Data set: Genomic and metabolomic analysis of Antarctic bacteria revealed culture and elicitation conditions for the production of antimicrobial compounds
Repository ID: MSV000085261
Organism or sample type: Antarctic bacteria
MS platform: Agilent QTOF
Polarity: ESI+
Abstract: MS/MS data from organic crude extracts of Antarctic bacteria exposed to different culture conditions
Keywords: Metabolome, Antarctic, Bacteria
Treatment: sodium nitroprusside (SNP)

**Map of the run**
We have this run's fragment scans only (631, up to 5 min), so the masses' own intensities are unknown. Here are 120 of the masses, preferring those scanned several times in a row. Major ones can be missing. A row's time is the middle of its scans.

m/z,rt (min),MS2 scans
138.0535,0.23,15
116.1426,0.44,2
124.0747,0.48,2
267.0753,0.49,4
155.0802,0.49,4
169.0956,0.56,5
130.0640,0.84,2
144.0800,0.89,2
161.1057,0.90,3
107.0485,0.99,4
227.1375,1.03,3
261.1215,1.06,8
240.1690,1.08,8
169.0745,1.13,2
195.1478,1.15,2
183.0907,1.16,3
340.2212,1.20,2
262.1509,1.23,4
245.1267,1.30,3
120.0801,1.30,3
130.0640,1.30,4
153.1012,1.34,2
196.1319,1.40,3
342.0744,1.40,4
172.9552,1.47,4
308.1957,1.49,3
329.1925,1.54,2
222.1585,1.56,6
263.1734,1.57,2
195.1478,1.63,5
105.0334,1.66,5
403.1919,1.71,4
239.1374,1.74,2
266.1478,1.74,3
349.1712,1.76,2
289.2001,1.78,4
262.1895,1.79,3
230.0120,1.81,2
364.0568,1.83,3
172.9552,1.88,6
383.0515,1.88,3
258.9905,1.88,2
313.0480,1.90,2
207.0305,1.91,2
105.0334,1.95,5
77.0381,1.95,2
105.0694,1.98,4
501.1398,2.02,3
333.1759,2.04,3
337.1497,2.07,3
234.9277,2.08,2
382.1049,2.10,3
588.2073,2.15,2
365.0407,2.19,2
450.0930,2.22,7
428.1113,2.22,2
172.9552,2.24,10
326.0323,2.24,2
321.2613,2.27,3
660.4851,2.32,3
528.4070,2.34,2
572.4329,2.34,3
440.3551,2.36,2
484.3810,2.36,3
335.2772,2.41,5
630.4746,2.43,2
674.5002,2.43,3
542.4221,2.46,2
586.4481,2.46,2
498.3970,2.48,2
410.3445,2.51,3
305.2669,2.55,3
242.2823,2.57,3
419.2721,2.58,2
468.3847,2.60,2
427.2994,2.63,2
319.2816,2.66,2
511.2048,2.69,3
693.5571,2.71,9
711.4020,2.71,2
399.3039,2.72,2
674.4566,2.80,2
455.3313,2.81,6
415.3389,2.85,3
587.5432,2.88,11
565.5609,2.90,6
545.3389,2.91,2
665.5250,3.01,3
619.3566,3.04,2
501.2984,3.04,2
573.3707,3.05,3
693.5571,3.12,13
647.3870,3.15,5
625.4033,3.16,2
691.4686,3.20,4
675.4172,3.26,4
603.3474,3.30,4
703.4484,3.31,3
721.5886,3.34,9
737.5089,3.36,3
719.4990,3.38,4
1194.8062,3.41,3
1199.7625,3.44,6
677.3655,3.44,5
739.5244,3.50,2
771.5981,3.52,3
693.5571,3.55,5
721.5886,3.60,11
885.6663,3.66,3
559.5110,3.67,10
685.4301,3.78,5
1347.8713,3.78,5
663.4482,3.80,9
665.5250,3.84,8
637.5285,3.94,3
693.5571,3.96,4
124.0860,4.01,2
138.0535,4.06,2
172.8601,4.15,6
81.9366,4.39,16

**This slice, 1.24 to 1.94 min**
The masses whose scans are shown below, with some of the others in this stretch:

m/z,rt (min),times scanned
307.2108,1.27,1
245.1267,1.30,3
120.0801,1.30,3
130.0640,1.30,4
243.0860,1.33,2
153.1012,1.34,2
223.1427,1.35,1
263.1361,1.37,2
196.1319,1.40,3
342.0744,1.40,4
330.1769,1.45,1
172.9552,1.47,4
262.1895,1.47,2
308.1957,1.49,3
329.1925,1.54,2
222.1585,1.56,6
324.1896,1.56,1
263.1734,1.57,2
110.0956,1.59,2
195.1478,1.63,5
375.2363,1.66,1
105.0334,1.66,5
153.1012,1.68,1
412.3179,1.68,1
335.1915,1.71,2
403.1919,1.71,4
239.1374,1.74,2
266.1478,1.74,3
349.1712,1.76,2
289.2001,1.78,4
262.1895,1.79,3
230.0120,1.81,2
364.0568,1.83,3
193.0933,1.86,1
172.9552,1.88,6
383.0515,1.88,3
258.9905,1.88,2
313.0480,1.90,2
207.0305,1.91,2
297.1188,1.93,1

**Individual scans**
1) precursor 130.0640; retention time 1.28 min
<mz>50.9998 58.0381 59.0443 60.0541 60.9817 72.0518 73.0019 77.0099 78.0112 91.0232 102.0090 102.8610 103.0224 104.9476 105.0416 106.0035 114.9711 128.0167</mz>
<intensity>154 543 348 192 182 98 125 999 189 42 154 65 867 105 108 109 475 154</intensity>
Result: Ion formula C9H8N+; adduct and structure open. A better scan would help confirm this. Much of the strong signal is not assigned to this ion.

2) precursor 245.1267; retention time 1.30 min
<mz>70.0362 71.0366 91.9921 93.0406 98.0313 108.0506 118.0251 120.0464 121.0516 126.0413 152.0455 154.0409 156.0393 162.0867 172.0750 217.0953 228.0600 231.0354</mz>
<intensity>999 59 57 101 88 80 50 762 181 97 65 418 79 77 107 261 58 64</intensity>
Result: Ion formula probably C14H17N2O2+. A better scan would help confirm this. Much of the strong signal is not assigned to this ion.

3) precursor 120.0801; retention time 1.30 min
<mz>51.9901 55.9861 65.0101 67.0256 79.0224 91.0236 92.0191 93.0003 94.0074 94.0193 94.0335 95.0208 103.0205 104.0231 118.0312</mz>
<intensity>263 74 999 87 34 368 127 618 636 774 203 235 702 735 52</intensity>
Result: Ion formula probably C8H10N+. A better scan would help confirm this. Much of the strong signal is not assigned to this ion.

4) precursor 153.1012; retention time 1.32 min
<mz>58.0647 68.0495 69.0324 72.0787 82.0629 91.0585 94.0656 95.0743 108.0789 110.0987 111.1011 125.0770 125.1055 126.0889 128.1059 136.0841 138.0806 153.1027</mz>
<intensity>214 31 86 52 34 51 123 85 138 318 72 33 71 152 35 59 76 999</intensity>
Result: Ion formula probably C8H13N2O+.

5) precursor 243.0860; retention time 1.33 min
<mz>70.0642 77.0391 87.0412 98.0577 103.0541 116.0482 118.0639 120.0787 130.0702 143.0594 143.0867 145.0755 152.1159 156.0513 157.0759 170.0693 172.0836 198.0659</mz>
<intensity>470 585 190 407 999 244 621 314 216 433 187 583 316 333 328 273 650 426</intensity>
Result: [M+H]+ of C12H10N4O2, probably lumichrome, Cc1cc2nc3[nH]c(=O)[nH]c(=O)c3nc2cc1C.
Annotated peaks:
77.0391: C6H5+ phenyl
103.0541: C8H7+
116.0482: C8H6N+
118.0639: C8H8N+
143.0594: C9H7N2+
145.0755: C9H9N2+ loss of C3H2N2O2
157.0759: C10H9N2+ loss of C2H2N2O2
170.0693: C10H8N3+ loss of C2H3NO2
198.0659: C11H8N3O+ loss of CH3NO
Structure candidates for C12H10N4O2 [M+H]+, most likely first:
lumichrome, Cc1cc2nc3[nH]c(=O)[nH]c(=O)c3nc2cc1C: 78%
6,9-dimethyl-1H-benzo[g]pteridine-2,4-dione, Cc1ccc(C)c2nc3c(=O)[nH]c(=O)[nH]c3nc12: 4%
8,9-dimethyl-1H-pyrimido[5,4-c]cinnoline-2,4-dione, Cc1cc2nnc3c(=O)[nH]c(=O)[nH]c3c2cc1C: 4%
Cc1cc2nc3[nH]c(=O)c(=O)[nH]c3nc2cc1C: 3%
something else: 11%

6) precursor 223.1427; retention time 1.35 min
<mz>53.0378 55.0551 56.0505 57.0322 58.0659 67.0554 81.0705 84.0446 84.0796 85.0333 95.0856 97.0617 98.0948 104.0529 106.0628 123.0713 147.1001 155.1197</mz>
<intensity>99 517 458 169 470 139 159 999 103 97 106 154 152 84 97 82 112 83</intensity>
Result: Ion formula probably C12H19N2O2+.
Annotated peaks:
53.0378: C4H5+
55.0551: C4H7+
56.0505: C3H6N+
57.0322: C3H5O+
58.0659: C3H8N+
67.0554: C5H7+
81.0705: C6H9+
84.0446: C4H6NO+
84.0796: C5H10N+
95.0856: C7H11+
98.0948: C6H12N+

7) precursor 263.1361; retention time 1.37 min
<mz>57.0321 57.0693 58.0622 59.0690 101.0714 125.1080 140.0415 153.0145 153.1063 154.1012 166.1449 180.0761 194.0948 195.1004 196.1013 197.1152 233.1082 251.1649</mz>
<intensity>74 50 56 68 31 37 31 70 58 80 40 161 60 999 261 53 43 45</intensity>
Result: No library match. Tentative formulas, best first: C14H19N2O3+, score 0.10. Fragments with one fitting formula: 57.0693 C4H9+, 57.0321 C3H5O+.

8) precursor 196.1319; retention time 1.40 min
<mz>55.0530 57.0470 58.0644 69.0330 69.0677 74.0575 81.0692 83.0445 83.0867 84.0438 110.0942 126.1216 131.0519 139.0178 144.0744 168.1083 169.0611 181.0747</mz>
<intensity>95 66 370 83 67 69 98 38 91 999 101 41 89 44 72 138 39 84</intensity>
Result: Ion formula C11H18NO2+; adduct and structure open.
Annotated peaks:
55.0530: C4H7+
58.0644: C3H8N+
69.0330: C4H5O+
81.0692: C6H9+
83.0867: C6H11+
84.0438: C4H6NO+

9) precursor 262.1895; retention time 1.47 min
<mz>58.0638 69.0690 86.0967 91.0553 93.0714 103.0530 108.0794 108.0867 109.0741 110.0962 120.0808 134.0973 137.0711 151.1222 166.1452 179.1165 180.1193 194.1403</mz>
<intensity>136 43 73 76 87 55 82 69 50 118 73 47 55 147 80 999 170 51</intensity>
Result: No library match. Tentative formulas, best first: C15H24N3O+, score 0.30. Fragments with one fitting formula: 120.0808 C8H10N+, 110.0962 C7H12N+, 86.0967 C5H12N+, 58.0638 C3H8N+.

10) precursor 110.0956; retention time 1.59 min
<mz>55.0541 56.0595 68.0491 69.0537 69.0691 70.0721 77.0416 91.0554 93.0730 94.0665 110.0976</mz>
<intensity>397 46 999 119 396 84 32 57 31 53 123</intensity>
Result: Ion formula C7H12N+; adduct and structure open.
Annotated peaks:
55.0541: C4H7+ loss of C3H5N
68.0491: C4H6N+ loss of C3H6
69.0691: C5H9+ loss of C2H3N
110.0976: precursor

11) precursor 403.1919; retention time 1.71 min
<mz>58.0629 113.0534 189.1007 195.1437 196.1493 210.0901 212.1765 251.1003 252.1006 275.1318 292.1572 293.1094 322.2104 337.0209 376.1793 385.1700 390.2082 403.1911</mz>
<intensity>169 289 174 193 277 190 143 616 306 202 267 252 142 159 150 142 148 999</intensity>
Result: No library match. No formula scored well. Mass differences fit HCN to 376.1793.

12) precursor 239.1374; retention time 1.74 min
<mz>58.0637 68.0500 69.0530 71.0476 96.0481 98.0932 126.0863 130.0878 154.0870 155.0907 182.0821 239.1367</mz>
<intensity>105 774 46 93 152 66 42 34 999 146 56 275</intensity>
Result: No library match. Tentative formulas, best first: C12H19N2O3+, score 0.34. Fragments with one fitting formula: 154.0870 C8H12NO2+, 68.0500 C4H6N+, 58.0637 C3H8N+.

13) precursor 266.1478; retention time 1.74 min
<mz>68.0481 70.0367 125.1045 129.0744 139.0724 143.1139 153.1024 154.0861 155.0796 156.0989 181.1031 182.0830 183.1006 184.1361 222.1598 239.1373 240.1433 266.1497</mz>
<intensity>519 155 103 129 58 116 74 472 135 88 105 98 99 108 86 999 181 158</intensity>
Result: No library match. Tentative formulas, best first: C13H20N3O3+, score 0.11. Mass differences fit HCN to 239.1373.

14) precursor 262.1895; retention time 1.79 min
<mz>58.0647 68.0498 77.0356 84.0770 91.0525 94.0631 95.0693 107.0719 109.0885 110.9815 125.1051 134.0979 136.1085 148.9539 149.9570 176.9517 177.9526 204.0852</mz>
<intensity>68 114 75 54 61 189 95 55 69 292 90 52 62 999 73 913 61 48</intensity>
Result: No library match. No formula scored well. Fragments with one fitting formula: 68.0498 C4H6N+, 58.0647 C3H8N+.

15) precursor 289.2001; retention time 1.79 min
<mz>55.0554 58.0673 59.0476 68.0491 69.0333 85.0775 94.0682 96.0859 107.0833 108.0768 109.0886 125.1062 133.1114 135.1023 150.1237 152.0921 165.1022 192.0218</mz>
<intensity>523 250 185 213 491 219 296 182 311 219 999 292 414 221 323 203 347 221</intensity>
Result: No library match. No formula scored well. Fragments with one fitting formula: 59.0476 C3H7O+, 55.0554 C4H7+.

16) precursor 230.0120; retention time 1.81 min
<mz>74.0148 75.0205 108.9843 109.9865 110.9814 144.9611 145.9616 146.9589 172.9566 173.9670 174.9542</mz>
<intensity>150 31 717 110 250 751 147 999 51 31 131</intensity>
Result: Ion formula probably C10H10Cl2NO+. Much of the strong signal is not assigned to this ion.

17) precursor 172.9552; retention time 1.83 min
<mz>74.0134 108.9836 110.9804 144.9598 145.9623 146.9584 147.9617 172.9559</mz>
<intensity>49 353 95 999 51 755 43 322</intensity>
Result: Ion formula probably C7H3Cl2O+. Possibly formed in the source.
Annotated peaks:
144.9598: C6H3Cl2+ loss of CO
172.9559: precursor

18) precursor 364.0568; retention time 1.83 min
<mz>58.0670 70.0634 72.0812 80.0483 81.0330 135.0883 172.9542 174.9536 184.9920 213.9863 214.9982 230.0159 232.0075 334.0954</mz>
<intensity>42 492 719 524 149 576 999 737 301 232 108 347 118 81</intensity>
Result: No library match. No formula scored well. Fragments with one fitting formula: 72.0812 C4H10N+, 70.0634 C4H8N+. Possible markers: 70.0634 (proline immonium).

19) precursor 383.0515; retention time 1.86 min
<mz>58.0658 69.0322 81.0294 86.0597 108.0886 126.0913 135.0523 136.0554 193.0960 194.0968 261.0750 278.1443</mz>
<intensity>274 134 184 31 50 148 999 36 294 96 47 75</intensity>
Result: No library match. Tentative formulas, best first: C15H15N2O8S+, score 0.09. Fragments with one fitting formula: 58.0658 C3H8N+.

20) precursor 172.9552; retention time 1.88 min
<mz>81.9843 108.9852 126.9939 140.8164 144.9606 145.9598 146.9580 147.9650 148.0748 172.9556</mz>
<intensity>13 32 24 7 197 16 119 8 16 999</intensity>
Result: Ion formula probably C7H3Cl2O+. Possibly formed in the source.
Annotated peaks:
144.9606: C6H3Cl2+ loss of CO
172.9556: precursor

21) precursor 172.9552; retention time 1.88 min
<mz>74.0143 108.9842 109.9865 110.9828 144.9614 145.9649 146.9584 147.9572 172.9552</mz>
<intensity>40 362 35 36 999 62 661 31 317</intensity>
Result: Ion formula probably C7H3Cl2O+. Possibly formed in the source.
Annotated peaks:
144.9614: C6H3Cl2+ loss of CO
172.9552: precursor

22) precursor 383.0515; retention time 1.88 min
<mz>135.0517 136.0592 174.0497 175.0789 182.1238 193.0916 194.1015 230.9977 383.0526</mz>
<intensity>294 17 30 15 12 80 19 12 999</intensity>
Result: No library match. Tentative formulas, best first: C13H16N2NaO8S+, score 0.16.

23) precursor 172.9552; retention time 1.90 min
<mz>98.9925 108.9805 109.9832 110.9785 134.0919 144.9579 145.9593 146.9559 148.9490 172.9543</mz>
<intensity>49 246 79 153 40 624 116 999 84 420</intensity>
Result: Likely inorganic or metal-containing ion.

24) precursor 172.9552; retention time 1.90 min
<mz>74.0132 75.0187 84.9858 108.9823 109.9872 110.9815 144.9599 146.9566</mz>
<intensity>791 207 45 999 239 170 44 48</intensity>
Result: Ion formula probably C7H3Cl2O+.
Annotated peaks:
144.9599: C6H3Cl2+ loss of CO
Structure candidates for C7H4Cl2O2 [M+H-H2O]+, most likely first:
2,6-dichlorobenzoic acid, O=C(O)c1c(Cl)cccc1Cl: 45%
something else: 55%

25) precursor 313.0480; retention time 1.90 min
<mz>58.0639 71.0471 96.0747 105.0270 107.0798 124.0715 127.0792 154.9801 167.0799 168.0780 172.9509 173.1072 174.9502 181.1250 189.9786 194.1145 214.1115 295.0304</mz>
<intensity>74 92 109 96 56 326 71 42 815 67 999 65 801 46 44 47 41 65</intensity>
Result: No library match. No formula scored well. Fragments with one fitting formula: 107.0798 C3H11N2O2+, 58.0639 C3H8N+.

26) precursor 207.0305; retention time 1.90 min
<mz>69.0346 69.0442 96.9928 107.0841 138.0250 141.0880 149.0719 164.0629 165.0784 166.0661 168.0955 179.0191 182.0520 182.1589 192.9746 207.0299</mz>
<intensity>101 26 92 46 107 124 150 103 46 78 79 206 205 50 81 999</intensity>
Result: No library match. No formula scored well. Fragments with one fitting formula: 69.0442 C3H5N2+, 69.0346 C4H5O+.

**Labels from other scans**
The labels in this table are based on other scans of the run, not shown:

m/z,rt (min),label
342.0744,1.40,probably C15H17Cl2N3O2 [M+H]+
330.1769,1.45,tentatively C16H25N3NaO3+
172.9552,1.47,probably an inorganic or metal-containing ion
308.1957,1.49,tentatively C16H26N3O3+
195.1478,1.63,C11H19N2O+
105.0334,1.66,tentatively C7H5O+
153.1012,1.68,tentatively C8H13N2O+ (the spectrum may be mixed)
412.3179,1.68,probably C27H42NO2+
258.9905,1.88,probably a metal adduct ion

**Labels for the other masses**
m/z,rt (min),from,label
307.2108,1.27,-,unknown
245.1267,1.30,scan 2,tentatively C14H17N2O2+ (the spectrum may be mixed)
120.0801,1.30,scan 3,tentatively C8H10N+ (the spectrum may be mixed)
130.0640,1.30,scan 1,probably C9H8N+ (the spectrum may be mixed)
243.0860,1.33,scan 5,"likely lumichrome, C12H10N4O2 [M+H]+"
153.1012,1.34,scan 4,tentatively C8H13N2O+
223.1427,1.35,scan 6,tentatively C12H19N2O2+
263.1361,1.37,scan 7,unknown
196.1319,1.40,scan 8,C11H18NO2+
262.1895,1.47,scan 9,unknown
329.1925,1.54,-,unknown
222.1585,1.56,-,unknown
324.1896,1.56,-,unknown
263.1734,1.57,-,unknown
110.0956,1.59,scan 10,C7H12N+
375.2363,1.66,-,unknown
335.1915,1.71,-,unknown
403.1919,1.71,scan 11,unknown
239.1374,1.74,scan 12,unknown
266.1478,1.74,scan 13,unknown
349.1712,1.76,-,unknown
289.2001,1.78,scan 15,unknown
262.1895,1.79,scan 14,unknown
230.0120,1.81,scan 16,tentatively C10H10Cl2NO+ (the spectrum may be mixed)
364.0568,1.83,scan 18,unknown
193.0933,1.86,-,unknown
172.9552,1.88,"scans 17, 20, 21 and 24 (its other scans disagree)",tentatively C7H3Cl2O+
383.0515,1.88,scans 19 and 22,unknown
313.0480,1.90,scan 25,unknown
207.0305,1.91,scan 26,unknown
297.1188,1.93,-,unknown